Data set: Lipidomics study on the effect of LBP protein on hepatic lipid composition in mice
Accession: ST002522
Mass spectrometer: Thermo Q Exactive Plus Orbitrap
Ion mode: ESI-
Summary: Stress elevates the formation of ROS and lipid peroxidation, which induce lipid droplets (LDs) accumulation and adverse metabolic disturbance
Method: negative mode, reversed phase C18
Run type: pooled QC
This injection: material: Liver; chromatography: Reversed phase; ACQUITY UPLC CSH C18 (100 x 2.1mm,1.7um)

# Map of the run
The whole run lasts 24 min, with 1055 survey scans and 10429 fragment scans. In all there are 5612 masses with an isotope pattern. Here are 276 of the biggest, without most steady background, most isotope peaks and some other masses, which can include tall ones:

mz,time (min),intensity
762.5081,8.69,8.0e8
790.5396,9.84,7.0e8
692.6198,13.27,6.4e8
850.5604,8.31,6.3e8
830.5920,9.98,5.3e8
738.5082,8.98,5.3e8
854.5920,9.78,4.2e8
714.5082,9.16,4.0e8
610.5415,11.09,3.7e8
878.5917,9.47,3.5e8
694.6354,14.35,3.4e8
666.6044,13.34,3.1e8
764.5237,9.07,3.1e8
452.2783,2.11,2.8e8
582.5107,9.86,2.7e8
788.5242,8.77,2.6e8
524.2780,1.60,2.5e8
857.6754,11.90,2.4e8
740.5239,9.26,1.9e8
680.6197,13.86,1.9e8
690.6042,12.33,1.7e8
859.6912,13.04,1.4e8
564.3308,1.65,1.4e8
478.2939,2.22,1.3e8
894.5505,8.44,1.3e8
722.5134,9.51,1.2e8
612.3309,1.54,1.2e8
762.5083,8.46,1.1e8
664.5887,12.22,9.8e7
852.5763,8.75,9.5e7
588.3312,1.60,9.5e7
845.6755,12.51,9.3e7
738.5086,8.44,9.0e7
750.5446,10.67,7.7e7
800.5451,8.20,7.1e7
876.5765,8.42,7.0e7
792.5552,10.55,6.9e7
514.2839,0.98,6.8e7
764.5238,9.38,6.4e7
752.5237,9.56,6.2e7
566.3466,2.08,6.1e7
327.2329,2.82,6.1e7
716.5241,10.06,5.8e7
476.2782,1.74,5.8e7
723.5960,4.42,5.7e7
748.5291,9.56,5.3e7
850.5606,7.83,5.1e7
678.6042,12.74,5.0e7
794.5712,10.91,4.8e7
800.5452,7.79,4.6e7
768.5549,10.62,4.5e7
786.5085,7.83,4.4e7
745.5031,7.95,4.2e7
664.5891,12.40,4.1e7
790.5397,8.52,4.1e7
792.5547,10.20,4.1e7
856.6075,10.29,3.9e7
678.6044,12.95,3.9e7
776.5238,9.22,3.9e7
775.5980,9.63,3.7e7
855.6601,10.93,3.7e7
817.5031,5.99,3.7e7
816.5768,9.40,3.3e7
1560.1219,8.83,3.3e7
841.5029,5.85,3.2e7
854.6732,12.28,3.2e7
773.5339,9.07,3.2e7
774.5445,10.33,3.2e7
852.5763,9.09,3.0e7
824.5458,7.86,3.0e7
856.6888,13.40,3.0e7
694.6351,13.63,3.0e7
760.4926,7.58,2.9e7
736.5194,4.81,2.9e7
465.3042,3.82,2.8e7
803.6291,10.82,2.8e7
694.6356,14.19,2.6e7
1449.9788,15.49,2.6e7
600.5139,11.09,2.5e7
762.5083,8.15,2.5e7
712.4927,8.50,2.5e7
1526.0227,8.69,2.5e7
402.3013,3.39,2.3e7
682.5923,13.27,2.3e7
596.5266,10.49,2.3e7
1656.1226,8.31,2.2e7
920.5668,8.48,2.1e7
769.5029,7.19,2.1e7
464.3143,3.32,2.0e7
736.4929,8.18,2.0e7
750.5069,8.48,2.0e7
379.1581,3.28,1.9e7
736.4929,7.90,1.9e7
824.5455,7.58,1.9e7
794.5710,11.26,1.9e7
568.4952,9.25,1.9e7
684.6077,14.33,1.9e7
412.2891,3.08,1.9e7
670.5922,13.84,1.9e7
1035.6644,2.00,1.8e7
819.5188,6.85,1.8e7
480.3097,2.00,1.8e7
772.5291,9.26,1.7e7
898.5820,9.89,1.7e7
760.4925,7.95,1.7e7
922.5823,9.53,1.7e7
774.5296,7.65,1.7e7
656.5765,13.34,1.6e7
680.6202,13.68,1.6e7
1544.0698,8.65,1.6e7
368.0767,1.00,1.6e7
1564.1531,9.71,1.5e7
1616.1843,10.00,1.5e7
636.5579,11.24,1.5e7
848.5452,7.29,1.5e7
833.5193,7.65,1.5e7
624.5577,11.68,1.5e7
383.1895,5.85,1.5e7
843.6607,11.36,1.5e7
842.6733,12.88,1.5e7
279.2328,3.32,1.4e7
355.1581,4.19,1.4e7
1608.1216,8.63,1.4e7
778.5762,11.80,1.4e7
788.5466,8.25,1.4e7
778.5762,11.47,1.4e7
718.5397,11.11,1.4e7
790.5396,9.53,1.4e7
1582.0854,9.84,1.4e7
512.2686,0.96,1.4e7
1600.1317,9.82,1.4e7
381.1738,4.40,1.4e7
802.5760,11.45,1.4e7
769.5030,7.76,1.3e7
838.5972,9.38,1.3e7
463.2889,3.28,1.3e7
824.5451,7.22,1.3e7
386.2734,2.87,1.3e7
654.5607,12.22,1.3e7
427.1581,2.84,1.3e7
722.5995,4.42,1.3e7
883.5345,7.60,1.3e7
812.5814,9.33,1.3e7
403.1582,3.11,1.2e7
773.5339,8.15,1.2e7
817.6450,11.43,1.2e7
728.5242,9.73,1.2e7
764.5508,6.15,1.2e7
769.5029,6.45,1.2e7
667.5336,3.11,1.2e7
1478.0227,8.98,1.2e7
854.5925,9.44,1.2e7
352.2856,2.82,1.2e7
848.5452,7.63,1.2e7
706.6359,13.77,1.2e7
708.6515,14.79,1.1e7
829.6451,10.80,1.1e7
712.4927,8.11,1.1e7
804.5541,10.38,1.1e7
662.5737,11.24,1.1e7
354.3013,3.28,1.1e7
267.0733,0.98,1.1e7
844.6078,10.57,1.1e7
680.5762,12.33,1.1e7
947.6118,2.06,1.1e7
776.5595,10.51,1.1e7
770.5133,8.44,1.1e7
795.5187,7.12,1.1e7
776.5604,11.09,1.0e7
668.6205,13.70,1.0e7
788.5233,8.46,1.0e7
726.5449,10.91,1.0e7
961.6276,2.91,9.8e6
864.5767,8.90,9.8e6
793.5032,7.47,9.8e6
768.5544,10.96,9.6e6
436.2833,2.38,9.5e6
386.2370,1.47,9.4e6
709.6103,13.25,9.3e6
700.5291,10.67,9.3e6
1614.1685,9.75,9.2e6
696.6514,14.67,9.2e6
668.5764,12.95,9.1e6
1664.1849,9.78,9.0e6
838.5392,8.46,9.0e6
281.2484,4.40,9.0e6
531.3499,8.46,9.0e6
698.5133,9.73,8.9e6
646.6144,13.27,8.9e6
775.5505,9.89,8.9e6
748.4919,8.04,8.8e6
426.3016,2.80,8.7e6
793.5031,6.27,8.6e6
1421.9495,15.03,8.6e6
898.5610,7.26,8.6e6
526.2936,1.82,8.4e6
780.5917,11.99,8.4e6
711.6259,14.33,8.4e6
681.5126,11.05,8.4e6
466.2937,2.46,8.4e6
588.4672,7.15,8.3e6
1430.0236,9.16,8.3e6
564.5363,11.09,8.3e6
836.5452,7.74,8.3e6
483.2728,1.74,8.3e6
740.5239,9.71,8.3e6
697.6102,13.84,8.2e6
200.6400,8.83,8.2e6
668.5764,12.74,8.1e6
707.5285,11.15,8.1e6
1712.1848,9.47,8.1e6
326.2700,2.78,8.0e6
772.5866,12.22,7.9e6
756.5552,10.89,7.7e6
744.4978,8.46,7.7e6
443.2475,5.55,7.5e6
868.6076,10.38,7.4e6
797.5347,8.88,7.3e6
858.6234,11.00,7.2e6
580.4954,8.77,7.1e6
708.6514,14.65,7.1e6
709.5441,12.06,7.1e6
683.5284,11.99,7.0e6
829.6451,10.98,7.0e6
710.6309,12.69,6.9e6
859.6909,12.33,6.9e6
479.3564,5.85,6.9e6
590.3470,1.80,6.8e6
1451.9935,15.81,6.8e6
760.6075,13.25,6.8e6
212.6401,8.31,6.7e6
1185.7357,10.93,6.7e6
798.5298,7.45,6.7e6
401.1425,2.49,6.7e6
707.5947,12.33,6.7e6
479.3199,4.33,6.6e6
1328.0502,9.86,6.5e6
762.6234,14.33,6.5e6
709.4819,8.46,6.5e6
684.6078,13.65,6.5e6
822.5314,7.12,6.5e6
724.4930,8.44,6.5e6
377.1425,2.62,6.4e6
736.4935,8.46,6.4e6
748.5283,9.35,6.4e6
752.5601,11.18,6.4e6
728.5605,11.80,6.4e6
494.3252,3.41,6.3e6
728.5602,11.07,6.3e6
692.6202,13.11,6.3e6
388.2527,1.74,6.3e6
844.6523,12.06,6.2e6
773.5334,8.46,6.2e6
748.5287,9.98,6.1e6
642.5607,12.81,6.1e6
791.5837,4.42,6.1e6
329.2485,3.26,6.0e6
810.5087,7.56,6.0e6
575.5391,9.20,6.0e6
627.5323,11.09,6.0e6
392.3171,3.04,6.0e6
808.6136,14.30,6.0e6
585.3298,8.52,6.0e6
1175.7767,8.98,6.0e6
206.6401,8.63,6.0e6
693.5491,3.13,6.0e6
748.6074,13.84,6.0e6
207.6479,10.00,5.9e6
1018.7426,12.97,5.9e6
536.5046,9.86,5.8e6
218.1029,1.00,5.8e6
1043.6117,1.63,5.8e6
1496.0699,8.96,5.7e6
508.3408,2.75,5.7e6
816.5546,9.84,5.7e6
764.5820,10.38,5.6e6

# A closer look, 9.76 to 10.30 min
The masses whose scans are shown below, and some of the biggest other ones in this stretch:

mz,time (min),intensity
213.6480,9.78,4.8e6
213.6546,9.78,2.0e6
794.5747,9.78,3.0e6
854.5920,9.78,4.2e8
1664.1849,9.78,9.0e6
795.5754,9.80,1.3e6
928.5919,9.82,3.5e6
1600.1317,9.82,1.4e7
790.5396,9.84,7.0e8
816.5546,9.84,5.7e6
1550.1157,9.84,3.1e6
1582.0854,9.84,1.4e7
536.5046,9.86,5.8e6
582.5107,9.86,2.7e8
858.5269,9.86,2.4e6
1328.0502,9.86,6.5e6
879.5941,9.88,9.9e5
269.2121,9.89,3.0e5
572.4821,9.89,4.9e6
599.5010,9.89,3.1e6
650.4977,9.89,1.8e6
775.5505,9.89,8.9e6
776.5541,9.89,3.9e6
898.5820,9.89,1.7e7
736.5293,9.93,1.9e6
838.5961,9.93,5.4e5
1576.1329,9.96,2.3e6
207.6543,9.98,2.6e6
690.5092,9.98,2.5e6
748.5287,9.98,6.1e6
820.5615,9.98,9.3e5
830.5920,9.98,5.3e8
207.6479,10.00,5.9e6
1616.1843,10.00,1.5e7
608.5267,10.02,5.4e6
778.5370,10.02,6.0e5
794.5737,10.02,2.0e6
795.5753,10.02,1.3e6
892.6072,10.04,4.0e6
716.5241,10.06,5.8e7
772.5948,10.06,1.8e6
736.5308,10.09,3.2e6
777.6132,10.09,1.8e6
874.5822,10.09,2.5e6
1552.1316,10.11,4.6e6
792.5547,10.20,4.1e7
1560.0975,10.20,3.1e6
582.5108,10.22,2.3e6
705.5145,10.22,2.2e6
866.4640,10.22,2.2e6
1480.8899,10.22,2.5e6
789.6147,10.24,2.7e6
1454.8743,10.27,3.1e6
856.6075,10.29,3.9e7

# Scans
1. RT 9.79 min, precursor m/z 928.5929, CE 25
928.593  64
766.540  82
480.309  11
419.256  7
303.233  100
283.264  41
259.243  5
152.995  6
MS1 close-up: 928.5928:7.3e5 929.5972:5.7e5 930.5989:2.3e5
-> Losses from the precursor: C6H10O5 to 766.540. Fragment formulas: 766.540 C43H77NO8P-, 480.309 C23H47NO7P-, 303.233 C20H31O2-, 283.264 C18H35O2-. Tentatively CCCCCC=CCC=CCC=CCC=CCCCC(=O)OC(COC(=O)CCCCCCCCCCCCCCCCC)COP(=O)(O)OCCNCC1(O)OCC(O)C(O)C1O or a related isomer (C49H88NO13P, [M-H]-). Likely class: Glycerophospholipids.

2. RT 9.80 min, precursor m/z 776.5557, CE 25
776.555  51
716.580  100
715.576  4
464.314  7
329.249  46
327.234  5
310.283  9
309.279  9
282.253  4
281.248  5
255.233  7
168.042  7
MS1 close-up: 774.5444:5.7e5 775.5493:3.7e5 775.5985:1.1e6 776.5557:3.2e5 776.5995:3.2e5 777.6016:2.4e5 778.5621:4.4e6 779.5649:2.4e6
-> Tentative composition C42H80O10P-. The selected precursor is its M+1 isotope peak.

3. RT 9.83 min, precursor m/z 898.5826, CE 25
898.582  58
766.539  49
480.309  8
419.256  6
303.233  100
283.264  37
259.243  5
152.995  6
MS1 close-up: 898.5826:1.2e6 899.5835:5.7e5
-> Losses from the precursor: C5H8O4 to 766.539. Assigned ions: 766.539 C43H77NO8P-, 303.233 C20H31O2-, 283.264 C18H35O2-. Ion C48H85NO12P-, likely [M-H]- of C48H86NO12P; structure open. Likely class: Glycerophospholipids.

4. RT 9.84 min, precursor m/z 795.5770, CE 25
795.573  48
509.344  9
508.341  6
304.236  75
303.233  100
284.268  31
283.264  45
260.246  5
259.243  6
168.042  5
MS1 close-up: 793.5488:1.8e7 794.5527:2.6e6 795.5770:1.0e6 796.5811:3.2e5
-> Tentatively PE-NMe2(18:3(9Z,12Z,15Z)/20:1(11Z)), CCC=CCC=CCC=CCCCCCCCC(=O)OCC(COP(=O)(O)OCCN(C)C)OC(=O)CCCCCCCCCC=CCCCCCCCC or a related isomer (C45H82NO8P, [M-H]-). The selected precursor is its M+1 isotope peak.

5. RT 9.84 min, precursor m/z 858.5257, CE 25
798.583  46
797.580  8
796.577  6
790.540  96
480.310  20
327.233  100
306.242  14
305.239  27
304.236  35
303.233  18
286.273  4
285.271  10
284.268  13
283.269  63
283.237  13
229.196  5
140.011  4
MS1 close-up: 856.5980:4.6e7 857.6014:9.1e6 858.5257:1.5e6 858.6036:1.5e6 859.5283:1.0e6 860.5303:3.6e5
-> Probably PE 40:6, C45H78NO8P, as [M-H+HCOONa]-. Another ion of the same compound would help confirm this.

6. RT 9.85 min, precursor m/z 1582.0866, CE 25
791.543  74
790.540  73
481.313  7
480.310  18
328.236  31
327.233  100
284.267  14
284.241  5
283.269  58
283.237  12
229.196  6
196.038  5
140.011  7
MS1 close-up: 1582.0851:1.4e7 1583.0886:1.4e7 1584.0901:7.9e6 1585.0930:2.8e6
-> Appears at about the same time as scan 5, and the two masses fit one molecule, C45H78NO8P, as [M-H+HCOONa]- there and [2M-H]- here. So this ion is probably C90H155N2O16P2-.

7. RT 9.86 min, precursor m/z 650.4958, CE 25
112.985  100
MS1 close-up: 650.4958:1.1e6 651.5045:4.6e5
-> Tentatively the lipid Cer 34:1;O2 (C34H67NO3, [M+CF3COO]-). Another ion of the same compound would help confirm this.

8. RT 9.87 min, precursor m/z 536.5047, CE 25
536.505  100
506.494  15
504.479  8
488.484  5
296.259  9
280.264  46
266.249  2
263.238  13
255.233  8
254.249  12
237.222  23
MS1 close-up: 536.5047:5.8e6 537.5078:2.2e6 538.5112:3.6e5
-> Elutes with scan 7, and together they fit one molecule, C34H67NO3, as [M+CF3COO]- there and [M-H]- here. Neutral losses: CH2O (formaldehyde) to 506.494. [M-H]- of Cer 34:1;O2, C34H67NO3; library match, given at the level the spectrum supports. Only the total of carbons and double bonds is known. Compound class: ceramide.

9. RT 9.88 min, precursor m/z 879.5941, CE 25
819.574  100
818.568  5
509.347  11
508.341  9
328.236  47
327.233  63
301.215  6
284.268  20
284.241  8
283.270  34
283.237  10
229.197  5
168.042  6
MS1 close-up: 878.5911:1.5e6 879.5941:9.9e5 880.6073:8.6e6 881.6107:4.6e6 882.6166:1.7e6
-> Tentative composition C49H85NO10P-. The selected precursor is its M+1 isotope peak.

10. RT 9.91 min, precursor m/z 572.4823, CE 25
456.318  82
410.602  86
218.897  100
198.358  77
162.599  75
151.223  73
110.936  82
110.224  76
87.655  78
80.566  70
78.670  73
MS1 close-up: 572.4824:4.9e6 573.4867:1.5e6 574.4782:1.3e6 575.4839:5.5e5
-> Comes out with scan 8, and together they fit one molecule, C34H67NO3, as [M-H]- there and [M+Cl]- here. So this ion is probably C34H67ClNO3-.

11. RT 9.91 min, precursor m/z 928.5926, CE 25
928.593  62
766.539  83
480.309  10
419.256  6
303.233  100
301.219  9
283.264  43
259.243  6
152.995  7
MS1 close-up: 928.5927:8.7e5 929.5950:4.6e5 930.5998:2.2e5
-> Losses from the precursor: C6H10O5 to 766.539. Assigned product ions: 766.539 C43H77NO8P-, 303.233 C20H31O2-, 283.264 C18H35O2-. Tentatively CCCCCC=CCC=CCC=CCC=CCCCC(=O)OC(COC(=O)CCCCCCCCCCCCCCCCC)COP(=O)(O)OCCNCC1(O)OCC(O)C(O)C1O or a related isomer (C49H88NO13P, [M-H]-). Likely class: Glycerophospholipids.

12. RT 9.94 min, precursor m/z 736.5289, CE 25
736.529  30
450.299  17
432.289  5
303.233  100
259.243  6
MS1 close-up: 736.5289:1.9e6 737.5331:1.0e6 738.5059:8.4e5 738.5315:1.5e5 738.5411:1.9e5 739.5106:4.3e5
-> Assigned ions: 450.299 C22H45NO6P-, 303.233 C20H31O2-. Tentative composition C42H75NO7P-.

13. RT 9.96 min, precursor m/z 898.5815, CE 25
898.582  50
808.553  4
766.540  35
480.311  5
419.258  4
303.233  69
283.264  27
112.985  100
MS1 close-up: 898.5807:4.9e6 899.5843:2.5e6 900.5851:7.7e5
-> Losses from the precursor: C5H8O4 to 766.540. Ion formula C48H85NO12P-; adduct and structure open. Likely class: Glycerophospholipids. This scan alone may not settle the call.

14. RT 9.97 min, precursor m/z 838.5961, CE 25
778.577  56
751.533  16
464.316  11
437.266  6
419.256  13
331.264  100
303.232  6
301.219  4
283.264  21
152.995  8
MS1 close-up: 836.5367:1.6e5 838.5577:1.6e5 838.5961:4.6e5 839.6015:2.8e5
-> Fragment formulas: 778.577 C45H81NO7P-, 419.256 C21H40O6P-, 331.264 C22H35O2-, 283.264 C18H35O2-. Ion C47H85NO9P-, likely [M+HCOO]- of C46H84NO7P; structure open. Likely class: Glycerophospholipids.

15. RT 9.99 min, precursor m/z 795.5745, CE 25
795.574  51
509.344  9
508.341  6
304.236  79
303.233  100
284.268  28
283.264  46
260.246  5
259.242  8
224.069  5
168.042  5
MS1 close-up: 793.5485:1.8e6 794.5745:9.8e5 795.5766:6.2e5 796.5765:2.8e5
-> Tentatively PE-NMe2(18:3(9Z,12Z,15Z)/20:1(11Z)), CCC=CCC=CCC=CCCCCCCCC(=O)OCC(COP(=O)(O)OCCN(C)C)OC(=O)CCCCCCCCCC=CCCCCCCCC or a related isomer (C45H82NO8P, [M-H]-). Likely class: Glycerophospholipids. The selected precursor is its M+1 isotope peak.

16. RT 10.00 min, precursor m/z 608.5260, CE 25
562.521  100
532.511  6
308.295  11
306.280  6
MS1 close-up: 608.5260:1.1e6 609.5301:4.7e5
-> Assigned product ions: 562.521 C36H68NO3-, 308.295 C20H38NO-, 306.280 C20H36NO-. Ion formula C37H70NO5-; adduct and structure open.

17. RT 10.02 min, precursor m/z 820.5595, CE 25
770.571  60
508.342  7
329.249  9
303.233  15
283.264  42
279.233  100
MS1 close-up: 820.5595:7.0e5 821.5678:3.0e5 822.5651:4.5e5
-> Assigned product ions: 303.233 C20H31O2-, 283.264 C18H35O2-, 279.233 C18H31O2-. Tentative composition C44H84ClNO8P-.

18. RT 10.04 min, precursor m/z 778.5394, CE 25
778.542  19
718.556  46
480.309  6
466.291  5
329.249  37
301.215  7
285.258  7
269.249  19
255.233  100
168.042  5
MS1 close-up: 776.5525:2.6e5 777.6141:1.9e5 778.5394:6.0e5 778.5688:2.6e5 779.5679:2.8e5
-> Fragment formulas: 329.249 C22H33O2-, 269.249 C17H33O2-, 255.233 C16H31O2-. [M-H]- of PE 17:0_22:5, C44H78NO8P (rule-based lipid annotation).

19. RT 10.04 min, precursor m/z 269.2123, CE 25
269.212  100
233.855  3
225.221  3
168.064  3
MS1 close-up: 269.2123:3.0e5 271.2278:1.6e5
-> Losses from the precursor: CO2 to 225.221. Ion formula C16H29O3-; adduct and structure open.

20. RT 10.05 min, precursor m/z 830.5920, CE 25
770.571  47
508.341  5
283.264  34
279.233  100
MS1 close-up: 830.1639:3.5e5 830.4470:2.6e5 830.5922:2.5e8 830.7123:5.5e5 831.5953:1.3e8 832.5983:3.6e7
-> Fragments: 770.571 C43H81NO8P-, 508.341 C25H51NO7P-, 283.264 C18H35O2-, 279.233 C18H31O2-. PC 18:0_18:2, C44H84NO8P, [M+HCOO]-; phosphatidylcholine by its class-specific fragments.

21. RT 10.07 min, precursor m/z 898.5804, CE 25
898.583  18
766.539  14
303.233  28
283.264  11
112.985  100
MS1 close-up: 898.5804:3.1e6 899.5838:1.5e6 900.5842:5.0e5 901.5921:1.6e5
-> Ion formula C48H85NO12P-; adduct and structure open. This scan alone may not settle the call. Much of the strong signal is not assigned to this ion.

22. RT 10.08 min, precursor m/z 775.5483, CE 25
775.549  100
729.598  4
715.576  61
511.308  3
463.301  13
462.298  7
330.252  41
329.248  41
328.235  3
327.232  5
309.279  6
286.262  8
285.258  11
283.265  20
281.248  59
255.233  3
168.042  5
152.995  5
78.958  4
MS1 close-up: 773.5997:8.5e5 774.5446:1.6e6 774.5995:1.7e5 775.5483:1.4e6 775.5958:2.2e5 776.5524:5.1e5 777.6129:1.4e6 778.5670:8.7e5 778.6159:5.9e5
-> Ion formula C45H77NO7P-; adduct and structure open. The selected precursor is its M+1 isotope peak.

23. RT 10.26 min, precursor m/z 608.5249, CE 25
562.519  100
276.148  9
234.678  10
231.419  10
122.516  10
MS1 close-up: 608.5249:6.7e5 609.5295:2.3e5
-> Losses from the precursor: CH2O2 to 562.519. Ion formula C37H70NO5-; adduct and structure open. Likely class: Sphingolipids. This scan alone may not settle the call.

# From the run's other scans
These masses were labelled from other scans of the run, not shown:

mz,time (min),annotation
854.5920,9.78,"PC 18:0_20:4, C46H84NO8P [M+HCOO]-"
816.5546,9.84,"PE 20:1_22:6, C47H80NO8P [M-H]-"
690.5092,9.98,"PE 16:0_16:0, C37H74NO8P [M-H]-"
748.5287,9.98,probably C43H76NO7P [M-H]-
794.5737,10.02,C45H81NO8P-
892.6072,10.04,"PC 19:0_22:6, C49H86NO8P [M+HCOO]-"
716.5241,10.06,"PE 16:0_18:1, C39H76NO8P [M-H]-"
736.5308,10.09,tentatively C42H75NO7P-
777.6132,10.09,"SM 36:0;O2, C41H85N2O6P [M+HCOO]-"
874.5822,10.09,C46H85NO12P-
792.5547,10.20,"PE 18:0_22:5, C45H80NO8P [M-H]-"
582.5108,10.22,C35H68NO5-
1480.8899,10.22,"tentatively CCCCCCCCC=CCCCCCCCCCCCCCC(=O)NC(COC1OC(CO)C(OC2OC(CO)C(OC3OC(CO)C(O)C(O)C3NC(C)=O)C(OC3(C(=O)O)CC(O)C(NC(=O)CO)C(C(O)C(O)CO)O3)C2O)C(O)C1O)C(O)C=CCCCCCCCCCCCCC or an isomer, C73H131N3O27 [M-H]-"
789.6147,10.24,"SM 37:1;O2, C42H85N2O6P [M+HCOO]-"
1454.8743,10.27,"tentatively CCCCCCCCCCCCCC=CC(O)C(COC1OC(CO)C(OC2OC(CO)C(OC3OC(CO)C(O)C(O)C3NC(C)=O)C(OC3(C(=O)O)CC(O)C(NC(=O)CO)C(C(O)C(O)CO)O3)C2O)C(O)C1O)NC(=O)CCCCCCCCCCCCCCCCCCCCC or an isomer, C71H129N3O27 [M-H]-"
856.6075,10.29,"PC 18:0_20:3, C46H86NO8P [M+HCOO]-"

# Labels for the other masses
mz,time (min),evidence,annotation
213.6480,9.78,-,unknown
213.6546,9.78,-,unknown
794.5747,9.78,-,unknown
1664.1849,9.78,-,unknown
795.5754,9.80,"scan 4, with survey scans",probably an isotope peak of 794.5747
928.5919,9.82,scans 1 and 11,"tentatively CCCCCC=CCC=CCC=CCC=CCCCC(=O)OC(COC(=O)CCCCCCCCCCCCCCCCC)COP(=O)(O)OCCNCC1(O)OCC(O)C(O)C1O or an isomer, C49H88NO13P [M-H]-"
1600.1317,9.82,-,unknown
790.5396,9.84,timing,probably [M-H]- of the molecule that gives 858.5269 (likely PE 40:6)
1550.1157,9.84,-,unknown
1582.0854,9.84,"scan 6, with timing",probably [2M-H]- of the molecule that gives 858.5269 (likely PE 40:6)
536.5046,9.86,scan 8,"putatively Cer 34:1;O2, C34H67NO3 [M-H]-"
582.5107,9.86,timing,probably [M+HCOO]- of the molecule that gives 536.5046 (putatively Cer 34:1;O2)
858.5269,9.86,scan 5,"likely PE 40:6, C45H78NO8P [M-H+HCOONa]-"
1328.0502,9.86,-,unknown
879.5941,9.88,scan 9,perhaps an isotope peak of C49H85NO10P-
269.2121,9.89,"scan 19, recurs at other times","probably C16H29O3- (perhaps background, or a peak's tail)"
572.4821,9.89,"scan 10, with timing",probably [M+Cl]- of the molecule that gives 536.5046 (putatively Cer 34:1;O2)
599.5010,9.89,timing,probably [M+NO3]- of the molecule that gives 536.5046 (putatively Cer 34:1;O2)
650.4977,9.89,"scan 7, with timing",probably [M+CF3COO]- of the molecule that gives 536.5046 (putatively Cer 34:1;O2)
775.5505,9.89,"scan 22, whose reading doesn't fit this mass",unknown
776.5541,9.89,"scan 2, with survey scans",probably an isotope peak of 775.5505
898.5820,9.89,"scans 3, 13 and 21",probably C48H86NO12P [M-H]-
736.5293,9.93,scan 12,tentatively C42H75NO7P-
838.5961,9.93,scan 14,probably C46H84NO7P [M+HCOO]-
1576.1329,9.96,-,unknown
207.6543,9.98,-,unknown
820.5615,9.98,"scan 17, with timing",probably [M+Cl]- of the molecule that gives 830.5920 (PC 18:0_18:2)
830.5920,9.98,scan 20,"PC 18:0_18:2, C44H84NO8P [M+HCOO]-"
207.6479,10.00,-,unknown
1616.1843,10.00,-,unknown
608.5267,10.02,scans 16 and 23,C37H70NO5-
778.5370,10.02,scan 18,"PE 17:0_22:5, C44H78NO8P [M-H]-"
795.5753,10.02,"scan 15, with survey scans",probably an isotope peak of 794.5737
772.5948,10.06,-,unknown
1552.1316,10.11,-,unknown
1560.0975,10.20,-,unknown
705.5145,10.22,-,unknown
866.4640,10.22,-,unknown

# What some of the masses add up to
- At 9.86 min, 5 masses probably come from one molecule, putatively Cer 34:1;O2 (C34H67NO3): 536.5046 [M-H]-, 582.5107 [M+HCOO]-, 572.4821 [M+Cl]-, 599.5010 [M+NO3]- and 650.4977 [M+CF3COO]-.
- At 9.86 min, 3 masses probably come from one molecule, likely PE 40:6 (C45H78NO8P): 858.5269 [M-H+HCOONa]-, 790.5396 [M-H]- and 1582.0854 [2M-H]-.
- At 9.98 min, 2 masses probably come from one molecule, PC 18:0_18:2 (C44H84NO8P): 830.5920 [M+HCOO]- and 820.5615 [M+Cl]-.